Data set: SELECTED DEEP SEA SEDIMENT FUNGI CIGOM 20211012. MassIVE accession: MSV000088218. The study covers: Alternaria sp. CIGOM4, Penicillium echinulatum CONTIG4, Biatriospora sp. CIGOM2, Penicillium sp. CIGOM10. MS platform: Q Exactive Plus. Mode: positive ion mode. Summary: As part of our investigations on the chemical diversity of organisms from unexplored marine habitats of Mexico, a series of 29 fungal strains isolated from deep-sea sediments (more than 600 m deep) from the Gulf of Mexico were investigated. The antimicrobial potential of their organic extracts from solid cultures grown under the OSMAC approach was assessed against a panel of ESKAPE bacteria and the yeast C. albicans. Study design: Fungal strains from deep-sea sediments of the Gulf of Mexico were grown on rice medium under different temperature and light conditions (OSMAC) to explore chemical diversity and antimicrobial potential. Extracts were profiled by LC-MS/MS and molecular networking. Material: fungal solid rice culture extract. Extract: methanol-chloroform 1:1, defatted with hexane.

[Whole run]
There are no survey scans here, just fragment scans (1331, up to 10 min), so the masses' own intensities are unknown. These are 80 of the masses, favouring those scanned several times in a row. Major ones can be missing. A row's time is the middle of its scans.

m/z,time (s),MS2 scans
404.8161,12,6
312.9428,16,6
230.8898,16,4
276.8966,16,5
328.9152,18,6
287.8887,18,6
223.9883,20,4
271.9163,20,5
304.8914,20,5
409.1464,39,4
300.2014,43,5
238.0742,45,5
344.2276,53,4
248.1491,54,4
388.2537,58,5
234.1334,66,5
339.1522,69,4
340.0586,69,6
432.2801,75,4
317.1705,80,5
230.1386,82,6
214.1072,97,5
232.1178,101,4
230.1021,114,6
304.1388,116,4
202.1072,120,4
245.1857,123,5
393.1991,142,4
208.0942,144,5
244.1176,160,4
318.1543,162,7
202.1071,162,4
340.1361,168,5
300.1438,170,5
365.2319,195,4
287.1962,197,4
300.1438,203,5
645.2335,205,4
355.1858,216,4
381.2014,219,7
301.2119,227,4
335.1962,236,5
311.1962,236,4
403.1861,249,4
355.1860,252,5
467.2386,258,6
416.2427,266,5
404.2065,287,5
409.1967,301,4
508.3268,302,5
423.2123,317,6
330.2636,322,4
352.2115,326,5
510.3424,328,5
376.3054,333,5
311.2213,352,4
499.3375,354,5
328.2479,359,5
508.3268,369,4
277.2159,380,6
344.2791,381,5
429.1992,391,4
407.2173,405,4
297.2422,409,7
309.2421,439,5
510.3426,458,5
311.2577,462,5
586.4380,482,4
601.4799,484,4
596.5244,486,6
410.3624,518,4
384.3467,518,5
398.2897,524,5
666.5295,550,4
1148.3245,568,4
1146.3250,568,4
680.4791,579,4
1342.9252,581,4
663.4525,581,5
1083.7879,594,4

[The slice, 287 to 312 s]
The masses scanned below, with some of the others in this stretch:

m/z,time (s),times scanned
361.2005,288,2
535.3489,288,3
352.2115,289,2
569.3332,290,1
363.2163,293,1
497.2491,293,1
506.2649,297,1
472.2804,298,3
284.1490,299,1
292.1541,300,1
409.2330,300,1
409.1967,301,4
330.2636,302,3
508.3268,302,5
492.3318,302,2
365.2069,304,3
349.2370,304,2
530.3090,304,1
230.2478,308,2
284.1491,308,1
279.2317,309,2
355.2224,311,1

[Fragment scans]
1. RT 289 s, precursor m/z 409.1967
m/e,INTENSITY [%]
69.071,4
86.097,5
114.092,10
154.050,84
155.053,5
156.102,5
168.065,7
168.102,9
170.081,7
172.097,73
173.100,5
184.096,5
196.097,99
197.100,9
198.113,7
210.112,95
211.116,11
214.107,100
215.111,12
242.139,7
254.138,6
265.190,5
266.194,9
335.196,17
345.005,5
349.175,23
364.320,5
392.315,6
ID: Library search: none. No confident formula. Fragments with one fitting formula: 170.081 C8H12NO3+, 156.102 C8H14NO2+, 154.050 C7H8NO3+, 114.092 C6H12NO+.

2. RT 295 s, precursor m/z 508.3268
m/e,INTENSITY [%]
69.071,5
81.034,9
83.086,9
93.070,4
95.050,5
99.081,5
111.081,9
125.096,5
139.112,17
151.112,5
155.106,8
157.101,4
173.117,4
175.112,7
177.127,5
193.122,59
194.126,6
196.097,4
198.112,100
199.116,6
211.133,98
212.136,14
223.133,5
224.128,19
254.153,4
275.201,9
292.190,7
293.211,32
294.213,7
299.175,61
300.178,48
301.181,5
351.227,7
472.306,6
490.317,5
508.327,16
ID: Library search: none. No confident formula. Fragments with one fitting formula: 139.112 C9H15O+, 111.081 C7H11O+, 99.081 C6H11O+, 83.086 C6H11+, 81.034 C5H5O+.

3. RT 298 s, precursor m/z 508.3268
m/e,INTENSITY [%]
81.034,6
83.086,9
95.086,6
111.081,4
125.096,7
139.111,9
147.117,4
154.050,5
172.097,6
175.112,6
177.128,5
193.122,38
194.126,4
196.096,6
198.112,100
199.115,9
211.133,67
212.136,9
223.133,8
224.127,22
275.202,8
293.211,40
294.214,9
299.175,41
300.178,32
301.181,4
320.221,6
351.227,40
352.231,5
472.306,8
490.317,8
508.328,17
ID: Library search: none. No confident formula. Fragments with one fitting formula: 125.096 C8H13O+, 95.086 C7H11+, 83.086 C6H11+, 81.034 C5H5O+.

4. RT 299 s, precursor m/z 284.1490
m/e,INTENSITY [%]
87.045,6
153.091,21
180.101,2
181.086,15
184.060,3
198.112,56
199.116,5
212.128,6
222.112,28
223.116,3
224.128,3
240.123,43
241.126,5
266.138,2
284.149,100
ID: Ion C14H22NO5+, likely [M+H]+ of C14H21NO5; structure open.
Peaks:
- 284.149 C14H22NO5+ (precursor)
- 240.123 C12H18NO4+ (loss of C2H4O)
- 224.128 C12H18NO3+ (loss of C2H4O2)
- 222.112 C12H16NO3+ (loss of C2H6O2)
- 212.128 C11H18NO3+ (loss of C3H4O2)
- 198.112 C10H16NO3+ (loss of C4H6O2)
- 184.060 C8H10NO4+
- 181.086 C10H13O3+
- 153.091 C9H13O2+
- 87.045 C4H7O2+

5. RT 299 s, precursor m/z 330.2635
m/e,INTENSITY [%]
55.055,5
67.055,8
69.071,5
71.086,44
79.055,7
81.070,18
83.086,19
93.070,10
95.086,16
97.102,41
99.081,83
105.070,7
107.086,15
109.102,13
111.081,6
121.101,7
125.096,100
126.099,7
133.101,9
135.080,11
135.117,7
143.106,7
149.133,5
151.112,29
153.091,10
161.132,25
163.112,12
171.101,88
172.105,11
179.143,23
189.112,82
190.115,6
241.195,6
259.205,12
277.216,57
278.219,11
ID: Ion C18H36NO4+, likely [M+NH4]+ of C18H32O4; structure open. Likely class: Fatty Acyls.
Peaks:
- 241.195 C18H25+
- 189.112 C9H17O4+
- 179.143 C12H19O+
- 171.101 C9H15O3+
- 163.112 C11H15O+
- 161.132 C12H17+
- 153.091 C9H13O2+
- 151.112 C10H15O+
- 149.133 C11H17+
- 143.106 C8H15O2+
- 135.117 C10H15+
- 135.080 C9H11O+
- 133.101 C10H13+
- 125.096 C8H13O+
- 121.101 C9H13+
- 111.081 C7H11O+
- 109.102 C8H13+
- 107.086 C8H11+
- 105.070 C8H9+
- 99.081 C6H11O+
- 97.102 C7H13+
- 95.086 C7H11+
- 93.070 C7H9+
- 83.086 C6H11+
- 81.070 C6H9+
- 79.055 C6H7+
- 71.086 C5H11+
- 69.071 C5H9+
- 67.055 C5H7+
- 55.055 C4H7+

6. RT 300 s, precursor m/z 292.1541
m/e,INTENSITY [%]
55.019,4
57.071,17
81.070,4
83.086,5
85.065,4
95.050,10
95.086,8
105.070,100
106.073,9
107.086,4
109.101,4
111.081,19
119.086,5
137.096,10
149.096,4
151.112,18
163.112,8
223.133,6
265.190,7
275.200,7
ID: The ion is C16H22NO4+.
Peaks:
- 223.133 C13H19O3+ (loss of C3H3NO)
- 163.112 C11H15O+
- 151.112 C10H15O+
- 149.096 C10H13O+
- 137.096 C9H13O+
- 119.086 C9H11+
- 111.081 C7H11O+
- 109.101 C8H13+
- 107.086 C8H11+
- 105.070 C8H9+
- 95.086 C7H11+
- 95.050 C6H7O+
- 85.065 C5H9O+
- 83.086 C6H11+
- 81.070 C6H9+
- 57.071 C4H9+
- 55.019 C3H3O+

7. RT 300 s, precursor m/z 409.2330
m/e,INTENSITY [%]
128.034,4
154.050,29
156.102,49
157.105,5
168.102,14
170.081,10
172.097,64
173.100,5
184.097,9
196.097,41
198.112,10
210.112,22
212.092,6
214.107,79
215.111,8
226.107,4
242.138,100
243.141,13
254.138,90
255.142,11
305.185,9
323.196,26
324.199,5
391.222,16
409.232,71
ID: Tentative composition C21H33N2O6+.
Peaks:
- 409.232 C21H33N2O6+ (precursor)
- 391.222 C21H31N2O5+ (loss of H2O)
- 254.138 C13H20NO4+
- 242.138 C12H20NO4+
- 226.107 C11H16NO4+
- 214.107 C10H16NO4+
- 212.092 C10H14NO4+
- 210.112 C11H16NO3+
- 198.112 C10H16NO3+
- 196.097 C10H14NO3+
- 184.097 C9H14NO3+
- 172.097 C8H14NO3+
- 170.081 C8H12NO3+
- 168.102 C9H14NO2+
- 156.102 C8H14NO2+
- 154.050 C7H8NO3+
- 128.034 C5H6NO3+

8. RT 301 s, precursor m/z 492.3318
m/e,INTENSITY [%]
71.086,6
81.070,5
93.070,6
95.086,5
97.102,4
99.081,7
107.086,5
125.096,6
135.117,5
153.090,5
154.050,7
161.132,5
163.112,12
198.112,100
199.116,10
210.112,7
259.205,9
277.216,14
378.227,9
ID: Tentative composition C28H46NO6+.
Peaks:
- 277.216 C18H29O2+
- 259.205 C18H27O+
- 210.112 C11H16NO3+
- 198.112 C10H16NO3+
- 163.112 C11H15O+
- 161.132 C12H17+
- 154.050 C7H8NO3+
- 153.090 C9H13O2+
- 135.117 C10H15+
- 125.096 C8H13O+
- 107.086 C8H11+
- 99.081 C6H11O+
- 97.102 C7H13+
- 95.086 C7H11+
- 93.070 C7H9+
- 81.070 C6H9+
- 71.086 C5H11+

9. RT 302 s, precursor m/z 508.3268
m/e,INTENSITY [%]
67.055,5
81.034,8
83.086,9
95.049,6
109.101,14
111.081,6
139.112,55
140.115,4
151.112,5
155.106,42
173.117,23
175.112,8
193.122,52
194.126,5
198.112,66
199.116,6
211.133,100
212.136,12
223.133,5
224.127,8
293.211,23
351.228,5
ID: Tentative composition C28H46NO7+.
Peaks:
- 293.211 C18H29O3+
- 223.133 C13H19O3+
- 211.133 C12H19O3+
- 198.112 C10H16NO3+
- 193.122 C12H17O2+
- 175.112 C12H15O+
- 173.117 C9H17O3+
- 155.106 C9H15O2+
- 151.112 C10H15O+
- 139.112 C9H15O+
- 111.081 C7H11O+
- 109.101 C8H13+
- 95.049 C6H7O+
- 83.086 C6H11+
- 81.034 C5H5O+
- 67.055 C5H7+

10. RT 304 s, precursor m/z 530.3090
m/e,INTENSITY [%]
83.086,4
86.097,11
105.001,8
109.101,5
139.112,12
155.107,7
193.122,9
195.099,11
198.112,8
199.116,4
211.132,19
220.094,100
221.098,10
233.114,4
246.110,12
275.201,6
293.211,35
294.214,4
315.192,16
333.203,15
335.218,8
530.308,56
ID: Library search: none. No confident formula. Fragments with one fitting formula: 155.107 C9H15O2+, 139.112 C9H15O+, 86.097 C5H12N+.

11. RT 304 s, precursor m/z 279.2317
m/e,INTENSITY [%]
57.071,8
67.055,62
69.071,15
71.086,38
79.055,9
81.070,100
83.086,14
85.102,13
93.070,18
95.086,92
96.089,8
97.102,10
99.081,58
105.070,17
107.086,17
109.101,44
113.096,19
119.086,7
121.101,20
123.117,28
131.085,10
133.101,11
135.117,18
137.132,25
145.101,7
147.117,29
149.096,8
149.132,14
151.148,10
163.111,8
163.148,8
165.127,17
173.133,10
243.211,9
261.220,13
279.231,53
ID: The ion is C18H31O2+. Likely class: Fatty Acyls.
Peaks:
- 279.231 C18H31O2+ (precursor)
- 243.211 C18H27+ (loss of 2 H2O)
- 165.127 C11H17O+
- 163.148 C12H19+
- 163.111 C11H15O+
- 151.148 C11H19+
- 149.132 C11H17+
- 149.096 C10H13O+
- 147.117 C11H15+
- 145.101 C11H13+
- 137.132 C10H17+
- 135.117 C10H15+
- 133.101 C10H13+
- 131.085 C10H11+
- 123.117 C9H15+
- 121.101 C9H13+
- 119.086 C9H11+
- 113.096 C7H13O+
- 109.101 C8H13+
- 107.086 C8H11+
- 105.070 C8H9+
- 99.081 C6H11O+
- 97.102 C7H13+
- 95.086 C7H11+
- 93.070 C7H9+
- 85.102 C6H13+
- 83.086 C6H11+
- 81.070 C6H9+
- 79.055 C6H7+
- 71.086 C5H11+
- 69.071 C5H9+
- 67.055 C5H7+
- 57.071 C4H9+

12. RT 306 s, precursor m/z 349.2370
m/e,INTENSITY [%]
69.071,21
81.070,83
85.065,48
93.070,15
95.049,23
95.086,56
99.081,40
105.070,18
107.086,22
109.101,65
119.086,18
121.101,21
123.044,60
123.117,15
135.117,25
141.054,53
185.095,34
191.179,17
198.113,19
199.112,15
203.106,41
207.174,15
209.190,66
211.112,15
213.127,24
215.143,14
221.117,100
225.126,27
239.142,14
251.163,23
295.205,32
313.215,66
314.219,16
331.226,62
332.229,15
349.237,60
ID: Ion C21H33O4+, likely [M+H]+ of C21H32O4; structure open.
Peaks:
- 349.237 C21H33O4+ (precursor)
- 221.117 C13H17O3+
- 215.143 C15H19O+
- 209.190 C14H25O+
- 207.174 C14H23O+
- 203.106 C13H15O2+
- 191.179 C14H23+
- 185.095 C13H13O+
- 141.054 C7H9O3+
- 135.117 C10H15+
- 123.117 C9H15+
- 123.044 C7H7O2+
- 121.101 C9H13+
- 119.086 C9H11+
- 109.101 C8H13+
- 107.086 C8H11+
- 105.070 C8H9+
- 99.081 C6H11O+
- 95.086 C7H11+
- 95.049 C6H7O+
- 93.070 C7H9+
- 85.065 C5H9O+
- 81.070 C6H9+
- 69.071 C5H9+

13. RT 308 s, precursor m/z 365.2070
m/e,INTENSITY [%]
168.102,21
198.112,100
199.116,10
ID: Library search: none. Candidate ion formulas, none certain: C19H29N2O5+, score 0.78. Top candidate: [M+H]+ of C19H28N2O5. Under C19H29N2O5+: fragment formulas: 198.112 C10H16NO3+, 168.102 C9H14NO2+.

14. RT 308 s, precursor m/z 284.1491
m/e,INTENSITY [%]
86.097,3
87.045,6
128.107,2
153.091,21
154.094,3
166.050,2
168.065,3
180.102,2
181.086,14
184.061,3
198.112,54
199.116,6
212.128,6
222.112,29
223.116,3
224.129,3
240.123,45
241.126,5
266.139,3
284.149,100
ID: Ion C14H22NO5+, likely [M+H]+ of C14H21NO5; structure open.
Peaks:
- 284.149 C14H22NO5+ (precursor)
- 266.139 C14H20NO4+ (loss of H2O)
- 240.123 C12H18NO4+ (loss of C2H4O)
- 224.129 C12H18NO3+ (loss of C2H4O2)
- 222.112 C12H16NO3+ (loss of C2H6O2)
- 212.128 C11H18NO3+ (loss of C3H4O2)
- 198.112 C10H16NO3+ (loss of C4H6O2)
- 184.061 C8H10NO4+
- 181.086 C10H13O3+
- 180.102 C10H14NO2+
- 168.065 C8H10NO3+
- 166.050 C8H8NO3+
- 153.091 C9H13O2+
- 128.107 C7H14NO+
- 87.045 C4H7O2+
- 86.097 C5H12N+

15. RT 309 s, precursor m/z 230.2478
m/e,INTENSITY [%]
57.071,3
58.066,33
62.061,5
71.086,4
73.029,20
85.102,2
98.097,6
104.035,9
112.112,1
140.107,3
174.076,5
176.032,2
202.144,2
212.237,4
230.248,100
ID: Ion C14H32NO+, likely [M+H]+ of C14H31NO; structure open.
Peaks:
- 230.248 C14H32NO+ (precursor)
- 212.237 C14H30N+ (loss of H2O)
- 112.112 C7H14N+
- 98.097 C6H12N+
- 85.102 C6H13+
- 71.086 C5H11+
- 62.061 C2H8NO+
- 58.066 C3H8N+
- 57.071 C4H9+

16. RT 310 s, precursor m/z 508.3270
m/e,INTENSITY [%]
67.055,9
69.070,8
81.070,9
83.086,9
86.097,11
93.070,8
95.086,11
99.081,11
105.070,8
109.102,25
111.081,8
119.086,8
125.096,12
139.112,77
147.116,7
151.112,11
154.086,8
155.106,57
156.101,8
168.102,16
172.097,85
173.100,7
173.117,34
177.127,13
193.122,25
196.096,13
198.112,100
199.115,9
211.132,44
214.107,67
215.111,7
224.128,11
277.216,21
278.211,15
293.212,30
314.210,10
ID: Tentative composition C28H46NO7+.
Peaks:
- 293.212 C18H29O3+
- 278.211 C17H28NO2+
- 277.216 C18H29O2+
- 224.128 C12H18NO3+
- 214.107 C10H16NO4+
- 198.112 C10H16NO3+
- 196.096 C10H14NO3+
- 193.122 C12H17O2+
- 177.127 C12H17O+
- 173.117 C9H17O3+
- 172.097 C8H14NO3+
- 168.102 C9H14NO2+
- 156.101 C8H14NO2+
- 155.106 C9H15O2+
- 154.086 C8H12NO2+
- 151.112 C10H15O+
- 147.116 C11H15+
- 139.112 C9H15O+
- 125.096 C8H13O+
- 119.086 C9H11+
- 111.081 C7H11O+
- 109.102 C8H13+
- 105.070 C8H9+
- 99.081 C6H11O+
- 95.086 C7H11+
- 93.070 C7H9+
- 86.097 C5H12N+
- 83.086 C6H11+
- 81.070 C6H9+
- 69.070 C5H9+
- 67.055 C5H7+

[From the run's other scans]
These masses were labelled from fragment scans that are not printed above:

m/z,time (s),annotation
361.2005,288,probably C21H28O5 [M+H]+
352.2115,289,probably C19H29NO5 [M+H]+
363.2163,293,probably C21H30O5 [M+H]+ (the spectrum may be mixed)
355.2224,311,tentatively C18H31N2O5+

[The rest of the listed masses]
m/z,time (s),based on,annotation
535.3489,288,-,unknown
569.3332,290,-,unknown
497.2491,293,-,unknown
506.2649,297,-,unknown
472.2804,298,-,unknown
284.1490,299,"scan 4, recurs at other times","probably C14H21NO5 [M+H]+ (perhaps background, or a peak's tail)"
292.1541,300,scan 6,C16H22NO4+
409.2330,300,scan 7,tentatively C21H33N2O6+
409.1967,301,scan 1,unknown
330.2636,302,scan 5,probably C18H32O4 [M+NH4]+
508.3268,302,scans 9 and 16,tentatively C28H46NO7+
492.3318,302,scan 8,tentatively C28H46NO6+
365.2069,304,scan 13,unknown
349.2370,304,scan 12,probably C21H32O4 [M+H]+
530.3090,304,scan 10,unknown
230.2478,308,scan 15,probably C14H31NO [M+H]+
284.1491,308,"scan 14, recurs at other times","probably C14H21NO5 [M+H]+ (perhaps background, or a peak's tail)"
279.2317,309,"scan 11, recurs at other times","C18H31O2+ (perhaps background, or a peak's tail)"